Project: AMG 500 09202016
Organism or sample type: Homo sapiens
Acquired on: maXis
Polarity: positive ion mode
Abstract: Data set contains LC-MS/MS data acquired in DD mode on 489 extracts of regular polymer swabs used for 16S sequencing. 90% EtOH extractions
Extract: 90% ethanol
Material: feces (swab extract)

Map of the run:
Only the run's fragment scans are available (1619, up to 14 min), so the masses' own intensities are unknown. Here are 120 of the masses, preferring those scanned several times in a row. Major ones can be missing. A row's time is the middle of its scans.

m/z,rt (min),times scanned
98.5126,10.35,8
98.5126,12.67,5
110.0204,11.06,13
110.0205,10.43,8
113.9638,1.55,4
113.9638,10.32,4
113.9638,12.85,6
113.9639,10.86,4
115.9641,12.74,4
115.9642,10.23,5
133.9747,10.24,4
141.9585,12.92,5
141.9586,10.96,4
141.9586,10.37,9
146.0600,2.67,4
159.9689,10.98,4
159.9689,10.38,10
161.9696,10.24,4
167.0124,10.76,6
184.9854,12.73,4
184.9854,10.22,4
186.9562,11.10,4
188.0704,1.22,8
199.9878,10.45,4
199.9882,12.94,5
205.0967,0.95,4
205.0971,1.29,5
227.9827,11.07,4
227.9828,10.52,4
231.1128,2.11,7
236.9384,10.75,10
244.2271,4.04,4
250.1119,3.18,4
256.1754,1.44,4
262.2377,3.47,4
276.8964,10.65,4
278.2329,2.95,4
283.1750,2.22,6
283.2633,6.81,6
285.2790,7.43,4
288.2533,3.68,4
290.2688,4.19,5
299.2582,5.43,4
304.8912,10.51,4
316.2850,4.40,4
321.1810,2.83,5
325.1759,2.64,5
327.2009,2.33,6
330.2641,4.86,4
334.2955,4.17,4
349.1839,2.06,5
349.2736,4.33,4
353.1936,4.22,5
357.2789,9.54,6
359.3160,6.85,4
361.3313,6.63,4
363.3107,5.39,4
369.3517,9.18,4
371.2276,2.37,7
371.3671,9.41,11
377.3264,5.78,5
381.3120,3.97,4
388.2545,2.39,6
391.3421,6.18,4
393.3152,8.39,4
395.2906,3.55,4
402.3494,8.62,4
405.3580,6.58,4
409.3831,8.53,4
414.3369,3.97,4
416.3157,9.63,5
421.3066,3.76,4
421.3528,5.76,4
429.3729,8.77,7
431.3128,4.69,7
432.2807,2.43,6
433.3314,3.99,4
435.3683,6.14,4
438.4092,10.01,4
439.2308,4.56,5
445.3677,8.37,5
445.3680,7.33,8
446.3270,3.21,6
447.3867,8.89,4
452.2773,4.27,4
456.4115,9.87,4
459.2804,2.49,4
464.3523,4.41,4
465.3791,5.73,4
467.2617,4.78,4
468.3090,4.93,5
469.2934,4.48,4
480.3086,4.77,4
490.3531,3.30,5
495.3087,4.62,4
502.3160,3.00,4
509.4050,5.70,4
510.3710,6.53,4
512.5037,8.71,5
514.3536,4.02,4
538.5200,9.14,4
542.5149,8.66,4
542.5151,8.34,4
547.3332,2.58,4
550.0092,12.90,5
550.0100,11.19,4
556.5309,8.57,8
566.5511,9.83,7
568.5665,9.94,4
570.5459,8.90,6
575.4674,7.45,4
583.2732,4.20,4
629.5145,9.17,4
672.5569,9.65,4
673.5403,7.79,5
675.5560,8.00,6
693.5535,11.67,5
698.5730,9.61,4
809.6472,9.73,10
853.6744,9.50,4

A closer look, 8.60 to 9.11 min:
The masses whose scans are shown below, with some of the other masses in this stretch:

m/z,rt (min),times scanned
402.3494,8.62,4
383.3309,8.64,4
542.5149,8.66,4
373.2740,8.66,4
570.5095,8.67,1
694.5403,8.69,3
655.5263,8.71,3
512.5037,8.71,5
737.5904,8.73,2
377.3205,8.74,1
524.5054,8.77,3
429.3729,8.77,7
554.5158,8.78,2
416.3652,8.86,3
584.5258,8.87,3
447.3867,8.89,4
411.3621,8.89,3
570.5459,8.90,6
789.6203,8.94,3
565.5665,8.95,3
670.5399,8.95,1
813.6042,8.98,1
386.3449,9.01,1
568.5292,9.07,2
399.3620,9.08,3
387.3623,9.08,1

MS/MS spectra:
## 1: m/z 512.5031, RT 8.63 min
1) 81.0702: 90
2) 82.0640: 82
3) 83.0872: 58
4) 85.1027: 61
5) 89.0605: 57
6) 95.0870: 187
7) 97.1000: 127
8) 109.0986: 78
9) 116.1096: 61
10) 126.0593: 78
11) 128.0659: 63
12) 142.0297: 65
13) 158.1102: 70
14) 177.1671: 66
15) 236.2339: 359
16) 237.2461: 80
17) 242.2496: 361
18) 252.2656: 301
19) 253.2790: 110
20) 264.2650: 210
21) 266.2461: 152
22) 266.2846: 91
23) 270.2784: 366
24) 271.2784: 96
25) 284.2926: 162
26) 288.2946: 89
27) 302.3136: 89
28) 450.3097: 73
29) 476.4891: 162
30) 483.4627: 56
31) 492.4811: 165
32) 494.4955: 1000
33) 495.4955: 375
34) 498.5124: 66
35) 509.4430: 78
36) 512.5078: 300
Ion formula probably C32H66NO3+.

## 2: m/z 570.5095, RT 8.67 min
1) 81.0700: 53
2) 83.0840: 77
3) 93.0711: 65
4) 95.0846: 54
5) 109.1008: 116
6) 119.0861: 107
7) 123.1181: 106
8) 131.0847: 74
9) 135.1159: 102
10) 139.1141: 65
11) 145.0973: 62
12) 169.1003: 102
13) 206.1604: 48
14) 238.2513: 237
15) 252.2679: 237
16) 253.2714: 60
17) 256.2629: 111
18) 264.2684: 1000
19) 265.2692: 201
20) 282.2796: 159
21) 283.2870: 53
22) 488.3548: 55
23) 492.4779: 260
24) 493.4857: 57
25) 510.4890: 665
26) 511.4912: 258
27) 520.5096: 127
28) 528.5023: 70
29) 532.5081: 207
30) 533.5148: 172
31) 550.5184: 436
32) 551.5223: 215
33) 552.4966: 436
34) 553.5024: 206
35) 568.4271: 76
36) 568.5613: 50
C34H68NO5+; most likely C34H67NO5 as [M+H]+. No structure assigned. Confidence 0.95.
Assigned peaks:
  552.4966: C34H66NO4+ (loss of H2O)
  510.4890: C32H64NO3+ (loss of C2H4O2)
  492.4779: C32H62NO2+ (loss of C2H6O3)
  282.2796: C18H36NO+
  264.2684: C18H34N+
  256.2629: C16H34NO+
  252.2679: C17H34N+
  169.1003: C13H13+
  135.1159: C10H15+
  131.0847: C10H11+
  119.0861: C9H11+
  109.1008: C8H13+
  95.0846: C7H11+
  81.0700: C6H9+

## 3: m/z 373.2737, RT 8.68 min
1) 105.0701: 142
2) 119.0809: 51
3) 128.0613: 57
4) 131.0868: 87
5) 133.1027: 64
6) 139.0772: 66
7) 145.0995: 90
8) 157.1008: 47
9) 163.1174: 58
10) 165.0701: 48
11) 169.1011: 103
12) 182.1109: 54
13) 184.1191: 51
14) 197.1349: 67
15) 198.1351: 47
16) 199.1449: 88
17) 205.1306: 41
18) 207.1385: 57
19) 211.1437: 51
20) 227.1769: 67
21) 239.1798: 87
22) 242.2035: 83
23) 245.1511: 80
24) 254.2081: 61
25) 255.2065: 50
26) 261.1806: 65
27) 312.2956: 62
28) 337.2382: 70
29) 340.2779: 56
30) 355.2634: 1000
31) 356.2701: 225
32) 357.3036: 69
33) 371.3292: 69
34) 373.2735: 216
Ion formula C24H37O3+; adduct and structure open. Confidence 1.00.
Assigned peaks:
  373.2735: C24H37O3+ (precursor)
  356.2701: C24H36O2+•
  355.2634: C24H35O2+ (loss of H2O)
  239.1798: C18H23+
  207.1385: C13H19O2+
  169.1011: C13H13+
  165.0701: C13H9+
  157.1008: C12H13+
  105.0701: C8H9+

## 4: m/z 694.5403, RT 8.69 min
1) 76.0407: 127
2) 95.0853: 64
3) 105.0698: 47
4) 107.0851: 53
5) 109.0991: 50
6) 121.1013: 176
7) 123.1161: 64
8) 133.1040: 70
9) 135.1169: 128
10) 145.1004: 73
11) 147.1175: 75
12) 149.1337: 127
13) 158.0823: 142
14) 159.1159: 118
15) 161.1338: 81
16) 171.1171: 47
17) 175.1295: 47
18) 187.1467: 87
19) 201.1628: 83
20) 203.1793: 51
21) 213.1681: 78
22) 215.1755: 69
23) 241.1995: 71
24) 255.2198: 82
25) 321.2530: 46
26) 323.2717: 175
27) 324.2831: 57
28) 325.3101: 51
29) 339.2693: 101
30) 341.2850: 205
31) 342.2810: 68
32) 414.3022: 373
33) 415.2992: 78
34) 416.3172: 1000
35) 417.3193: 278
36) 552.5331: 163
Tentatively CCC=CCC=CCC=CCCCCCCCC(=O)OC1CCC2(C)C(CCC3C2CCC2(C)C(C(C)CCC(=O)NCC(=O)O)CCC32)C1 or a related isomer (C44H71NO5, [M+H]+). Confidence 0.50.
Assigned peaks:
  416.3172: C26H42NO3+
  341.2850: C24H37O+
  339.2693: C24H35O+
  325.3101: C21H41O2+
  203.1793: C15H23+
  201.1628: C15H21+
  171.1171: C13H15+
  159.1159: C12H15+
  147.1175: C11H15+
  145.1004: C11H13+
  135.1169: C10H15+
  123.1161: C9H15+
  121.1013: C9H13+
  107.0851: C8H11+
  105.0698: C8H9+
  95.0853: C7H11+

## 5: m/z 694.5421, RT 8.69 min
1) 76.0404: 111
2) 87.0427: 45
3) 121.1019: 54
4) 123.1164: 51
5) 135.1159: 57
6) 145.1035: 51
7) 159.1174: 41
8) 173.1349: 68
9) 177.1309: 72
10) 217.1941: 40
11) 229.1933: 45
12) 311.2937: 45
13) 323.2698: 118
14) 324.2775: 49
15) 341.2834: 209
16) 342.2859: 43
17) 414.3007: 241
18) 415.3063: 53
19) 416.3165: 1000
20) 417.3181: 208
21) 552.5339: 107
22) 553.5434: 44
Tentatively CCC=CCC=CCC=CCCCCCCCC(=O)OC1CCC2(C)C(CCC3C2CCC2(C)C(C(C)CCC(=O)NCC(=O)O)CCC32)C1 or a related isomer (C44H71NO5, [M+H]+). Confidence 0.51.
Assigned peaks:
  416.3165: C26H42NO3+
  414.3007: C26H40NO3+
  341.2834: C24H37O+
  311.2937: C20H39O2+
  217.1941: C16H25+
  159.1174: C12H15+
  135.1159: C10H15+
  123.1164: C9H15+
  121.1019: C9H13+

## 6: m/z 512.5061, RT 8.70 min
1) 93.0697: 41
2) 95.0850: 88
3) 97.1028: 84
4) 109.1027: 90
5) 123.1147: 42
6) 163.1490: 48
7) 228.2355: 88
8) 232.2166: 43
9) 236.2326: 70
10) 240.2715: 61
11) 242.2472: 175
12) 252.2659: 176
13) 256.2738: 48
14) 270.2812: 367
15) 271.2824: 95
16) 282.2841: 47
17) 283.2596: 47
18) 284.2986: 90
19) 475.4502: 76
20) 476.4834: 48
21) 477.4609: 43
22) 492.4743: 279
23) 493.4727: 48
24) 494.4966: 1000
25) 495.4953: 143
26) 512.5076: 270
Ion formula C32H66NO3+; adduct and structure open. A better scan would help confirm this.

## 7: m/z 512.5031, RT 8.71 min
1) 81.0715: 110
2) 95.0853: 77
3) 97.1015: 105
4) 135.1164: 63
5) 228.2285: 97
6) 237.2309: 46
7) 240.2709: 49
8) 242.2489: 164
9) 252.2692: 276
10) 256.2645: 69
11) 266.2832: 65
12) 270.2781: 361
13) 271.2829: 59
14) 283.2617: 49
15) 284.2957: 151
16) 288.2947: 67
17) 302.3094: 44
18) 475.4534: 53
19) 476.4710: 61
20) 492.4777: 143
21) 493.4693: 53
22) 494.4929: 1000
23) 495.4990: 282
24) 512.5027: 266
C32H66NO3+; most likely C32H65NO3 as [M+H]+. No structure assigned. Confidence 0.94. Class: Sphingolipids.
Assigned peaks:
  512.5027: C32H66NO3+ (precursor)
  494.4929: C32H64NO2+ (loss of H2O)
  284.2957: C18H38NO+
  270.2781: C17H36NO+
  266.2832: C18H36N+
  252.2692: C17H34N+
  135.1164: C10H15+
  97.1015: C7H13+
  95.0853: C7H11+

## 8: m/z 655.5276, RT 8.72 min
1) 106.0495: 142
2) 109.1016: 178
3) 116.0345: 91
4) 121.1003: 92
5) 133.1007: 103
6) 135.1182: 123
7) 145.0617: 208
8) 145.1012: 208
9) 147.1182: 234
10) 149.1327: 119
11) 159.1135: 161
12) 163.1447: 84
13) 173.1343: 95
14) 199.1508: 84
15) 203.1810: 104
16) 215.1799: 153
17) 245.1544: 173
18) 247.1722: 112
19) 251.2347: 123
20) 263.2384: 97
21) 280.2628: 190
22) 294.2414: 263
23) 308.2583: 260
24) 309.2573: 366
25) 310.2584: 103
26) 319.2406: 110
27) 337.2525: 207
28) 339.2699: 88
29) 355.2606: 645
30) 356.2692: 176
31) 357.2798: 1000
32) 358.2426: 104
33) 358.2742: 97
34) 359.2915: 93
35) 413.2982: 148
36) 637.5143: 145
Ion formula probably C42H71O5+. A better scan would help confirm this.

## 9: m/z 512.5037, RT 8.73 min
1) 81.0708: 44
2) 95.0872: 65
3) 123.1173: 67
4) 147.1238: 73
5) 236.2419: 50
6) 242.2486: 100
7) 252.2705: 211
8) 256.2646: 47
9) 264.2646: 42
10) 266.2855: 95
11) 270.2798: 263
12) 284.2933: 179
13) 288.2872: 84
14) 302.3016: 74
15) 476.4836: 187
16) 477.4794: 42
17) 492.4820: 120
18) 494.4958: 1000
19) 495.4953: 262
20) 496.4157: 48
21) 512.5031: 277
Ion formula C32H66NO3+; adduct and structure open. A better scan would help confirm this.

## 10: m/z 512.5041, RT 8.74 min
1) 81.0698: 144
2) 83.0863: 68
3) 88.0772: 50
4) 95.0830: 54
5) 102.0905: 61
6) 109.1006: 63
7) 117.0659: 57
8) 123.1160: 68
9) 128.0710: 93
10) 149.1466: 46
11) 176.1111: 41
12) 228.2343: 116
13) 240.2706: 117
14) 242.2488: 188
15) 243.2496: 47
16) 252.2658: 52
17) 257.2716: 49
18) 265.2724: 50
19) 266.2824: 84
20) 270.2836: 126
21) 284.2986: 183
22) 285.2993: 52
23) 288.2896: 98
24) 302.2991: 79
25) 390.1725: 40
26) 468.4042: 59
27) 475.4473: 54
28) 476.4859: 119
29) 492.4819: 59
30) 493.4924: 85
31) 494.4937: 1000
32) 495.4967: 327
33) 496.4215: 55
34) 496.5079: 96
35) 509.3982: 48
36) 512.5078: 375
C32H66NO3+; most likely C32H65NO3 as [M+H]+. No structure assigned.

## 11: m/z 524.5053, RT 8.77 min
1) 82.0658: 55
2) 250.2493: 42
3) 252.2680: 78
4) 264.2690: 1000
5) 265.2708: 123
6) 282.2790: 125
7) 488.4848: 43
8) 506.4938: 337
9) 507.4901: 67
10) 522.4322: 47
Cer 18:1;O2/15:0, C33H65NO3, [M+H]+; ceramide by its class-specific fragments.
Assigned peaks:
  506.4938: C33H64NO2+ (loss of H2O)
  282.2790: C18H36NO+
  264.2690: C18H34N+
  252.2680: C17H34N+
  82.0658: C5H8N+

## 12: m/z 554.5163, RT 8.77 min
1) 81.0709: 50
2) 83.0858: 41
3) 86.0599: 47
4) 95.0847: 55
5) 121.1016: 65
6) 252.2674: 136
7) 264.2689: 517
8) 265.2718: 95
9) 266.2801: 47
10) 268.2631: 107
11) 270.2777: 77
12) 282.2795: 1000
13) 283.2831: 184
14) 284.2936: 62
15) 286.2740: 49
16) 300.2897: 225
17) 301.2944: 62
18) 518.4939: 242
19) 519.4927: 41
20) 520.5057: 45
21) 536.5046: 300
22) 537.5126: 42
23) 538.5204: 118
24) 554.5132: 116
C34H68NO4+; most likely C34H67NO4 as [M+H]+. No structure assigned. Confidence 0.92.
Assigned peaks:
  554.5132: C34H68NO4+ (precursor)
  536.5046: C34H66NO3+ (loss of H2O)
  518.4939: C34H64NO2+ (loss of 2 H2O)
  300.2897: C18H38NO2+
  286.2740: C17H36NO2+
  282.2795: C18H36NO+
  268.2631: C17H34NO+
  264.2689: C18H34N+
  121.1016: C9H13+
  95.0847: C7H11+
  86.0599: C4H8NO+
  83.0858: C6H11+

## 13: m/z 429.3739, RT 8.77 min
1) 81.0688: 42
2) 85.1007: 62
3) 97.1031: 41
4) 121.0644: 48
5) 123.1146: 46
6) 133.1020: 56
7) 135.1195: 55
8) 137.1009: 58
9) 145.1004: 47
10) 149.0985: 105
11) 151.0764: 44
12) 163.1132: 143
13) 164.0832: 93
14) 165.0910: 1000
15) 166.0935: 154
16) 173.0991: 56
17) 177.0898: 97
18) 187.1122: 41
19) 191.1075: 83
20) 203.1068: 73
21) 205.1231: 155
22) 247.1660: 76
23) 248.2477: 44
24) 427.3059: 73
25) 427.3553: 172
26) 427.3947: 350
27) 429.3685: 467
Ion formula probably C29H49O2+. Confidence 0.88.
Assigned peaks:
  429.3685: C29H49O2+ (precursor)
  205.1231: C13H17O2+
  203.1068: C13H15O2+
  191.1075: C12H15O2+
  187.1122: C13H15O+
  165.0910: C10H13O2+
  145.1004: C11H13+
  133.1020: C10H13+
  121.0644: C8H9O+
  85.1007: C6H13+

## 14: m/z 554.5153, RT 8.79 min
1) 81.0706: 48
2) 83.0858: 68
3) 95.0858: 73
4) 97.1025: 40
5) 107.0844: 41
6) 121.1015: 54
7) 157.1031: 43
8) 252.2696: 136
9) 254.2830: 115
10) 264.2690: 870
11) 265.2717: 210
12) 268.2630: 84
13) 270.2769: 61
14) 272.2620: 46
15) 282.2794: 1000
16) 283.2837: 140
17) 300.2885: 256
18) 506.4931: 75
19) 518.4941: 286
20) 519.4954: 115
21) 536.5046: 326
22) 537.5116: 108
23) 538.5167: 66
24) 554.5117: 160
C34H68NO4+; most likely C34H67NO4 as [M+H]+. No structure assigned. Confidence 0.94.
Assigned peaks:
  554.5117: C34H68NO4+ (precursor)
  536.5046: C34H66NO3+ (loss of H2O)
  518.4941: C34H64NO2+ (loss of 2 H2O)
  506.4931: C33H64NO2+ (loss of CH4O2)
  282.2794: C18H36NO+
  268.2630: C17H34NO+
  264.2690: C18H34N+
  121.1015: C9H13+
  95.0858: C7H11+
  83.0858: C6H11+
  81.0706: C6H9+

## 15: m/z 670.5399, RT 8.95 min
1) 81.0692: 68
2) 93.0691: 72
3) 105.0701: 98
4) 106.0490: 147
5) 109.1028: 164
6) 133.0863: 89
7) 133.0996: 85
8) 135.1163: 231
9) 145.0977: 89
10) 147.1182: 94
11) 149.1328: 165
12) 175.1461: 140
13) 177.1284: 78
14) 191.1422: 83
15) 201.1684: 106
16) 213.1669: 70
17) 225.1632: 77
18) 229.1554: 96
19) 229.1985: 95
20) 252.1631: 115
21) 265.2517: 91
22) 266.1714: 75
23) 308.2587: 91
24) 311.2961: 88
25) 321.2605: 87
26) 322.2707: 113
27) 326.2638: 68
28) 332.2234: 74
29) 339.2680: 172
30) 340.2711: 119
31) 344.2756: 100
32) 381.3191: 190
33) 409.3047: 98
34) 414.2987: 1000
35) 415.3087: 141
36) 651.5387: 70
Ion formula probably C42H72NO5+. Confidence 0.80.
Assigned peaks:
  415.3087: C26H41NO3+•
  414.2987: C26H40NO3+
  339.2680: C24H35O+
  308.2587: C19H34NO2+
  265.2517: C18H33O+
  225.1632: C17H21+
  191.1422: C13H19O+
  149.1328: C11H17+
  135.1163: C10H15+
  106.0490: C3H8NO3+
  105.0701: C8H9+
  93.0691: C7H9+
  81.0692: C6H9+

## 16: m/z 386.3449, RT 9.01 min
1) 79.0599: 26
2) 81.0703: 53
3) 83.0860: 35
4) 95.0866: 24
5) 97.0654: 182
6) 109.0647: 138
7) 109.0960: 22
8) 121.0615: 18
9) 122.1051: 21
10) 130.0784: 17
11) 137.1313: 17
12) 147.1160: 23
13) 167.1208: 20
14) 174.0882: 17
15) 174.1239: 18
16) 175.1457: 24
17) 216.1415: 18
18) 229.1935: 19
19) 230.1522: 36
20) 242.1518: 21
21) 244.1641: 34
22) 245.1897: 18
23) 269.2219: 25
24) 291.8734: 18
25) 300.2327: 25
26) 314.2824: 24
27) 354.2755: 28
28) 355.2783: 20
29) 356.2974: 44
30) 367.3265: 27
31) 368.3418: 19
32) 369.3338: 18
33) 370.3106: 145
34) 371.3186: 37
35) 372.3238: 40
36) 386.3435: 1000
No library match. No formula scored well. Low-mass fragments fit 174.1239 C7H16N3O2+, 109.0647 C7H9O+, 83.0860 C6H11+, 81.0703 C6H9+.

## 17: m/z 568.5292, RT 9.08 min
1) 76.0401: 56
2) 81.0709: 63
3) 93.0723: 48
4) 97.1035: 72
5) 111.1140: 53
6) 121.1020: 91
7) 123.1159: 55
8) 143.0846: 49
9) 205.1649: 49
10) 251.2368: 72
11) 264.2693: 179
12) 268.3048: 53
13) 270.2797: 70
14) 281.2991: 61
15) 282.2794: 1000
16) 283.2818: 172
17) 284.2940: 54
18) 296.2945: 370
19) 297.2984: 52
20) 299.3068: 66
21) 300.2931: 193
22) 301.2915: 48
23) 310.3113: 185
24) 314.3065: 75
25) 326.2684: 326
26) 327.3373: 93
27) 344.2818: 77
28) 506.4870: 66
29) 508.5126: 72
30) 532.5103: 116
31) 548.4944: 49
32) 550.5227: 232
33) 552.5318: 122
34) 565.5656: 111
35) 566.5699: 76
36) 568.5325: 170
C35H70NO4+; most likely C35H69NO4 as [M+H]+. No structure assigned. Confidence 0.86.
Assigned peaks:
  568.5325: C35H70NO4+ (precursor)
  532.5103: C35H66NO2+ (loss of 2 H2O)
  326.2684: C19H36NO3+
  310.3113: C20H40NO+
  296.2945: C19H38NO+
  284.2940: C18H38NO+
  282.2794: C18H36NO+
  270.2797: C17H36NO+
  264.2693: C18H34N+
  251.2368: C17H31O+
  143.0846: C11H11+
  123.1159: C9H15+
  121.1020: C9H13+
  76.0401: C2H6NO2+

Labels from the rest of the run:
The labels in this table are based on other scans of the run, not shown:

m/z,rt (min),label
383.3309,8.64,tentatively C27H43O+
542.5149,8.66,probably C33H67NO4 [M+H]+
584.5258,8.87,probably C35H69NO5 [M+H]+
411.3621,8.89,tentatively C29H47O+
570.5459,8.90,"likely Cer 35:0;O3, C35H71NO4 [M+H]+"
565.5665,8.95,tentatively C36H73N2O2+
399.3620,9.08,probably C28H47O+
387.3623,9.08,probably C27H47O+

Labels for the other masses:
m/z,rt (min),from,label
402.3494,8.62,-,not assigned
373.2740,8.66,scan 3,C24H37O3+
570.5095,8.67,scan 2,probably C34H67NO5 [M+H]+
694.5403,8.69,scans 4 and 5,"tentatively CCC=CCC=CCC=CCCCCCCCC(=O)OC1CCC2(C)C(CCC3C2CCC2(C)C(C(C)CCC(=O)NCC(=O)O)CCC32)C1 or an isomer, C44H71NO5 [M+H]+"
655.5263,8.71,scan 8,tentatively C42H71O5+
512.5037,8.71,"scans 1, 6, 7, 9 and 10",probably C32H65NO3 [M+H]+
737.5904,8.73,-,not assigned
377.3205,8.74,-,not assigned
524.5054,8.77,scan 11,"Cer 18:1;O2/15:0, C33H65NO3 [M+H]+"
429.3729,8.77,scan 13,tentatively C29H49O2+
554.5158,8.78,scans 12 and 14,probably C34H67NO4 [M+H]+
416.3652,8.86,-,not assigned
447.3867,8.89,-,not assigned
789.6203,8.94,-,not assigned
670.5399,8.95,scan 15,tentatively C42H72NO5+
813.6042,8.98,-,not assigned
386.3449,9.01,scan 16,not assigned
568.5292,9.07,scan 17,probably C35H69NO4 [M+H]+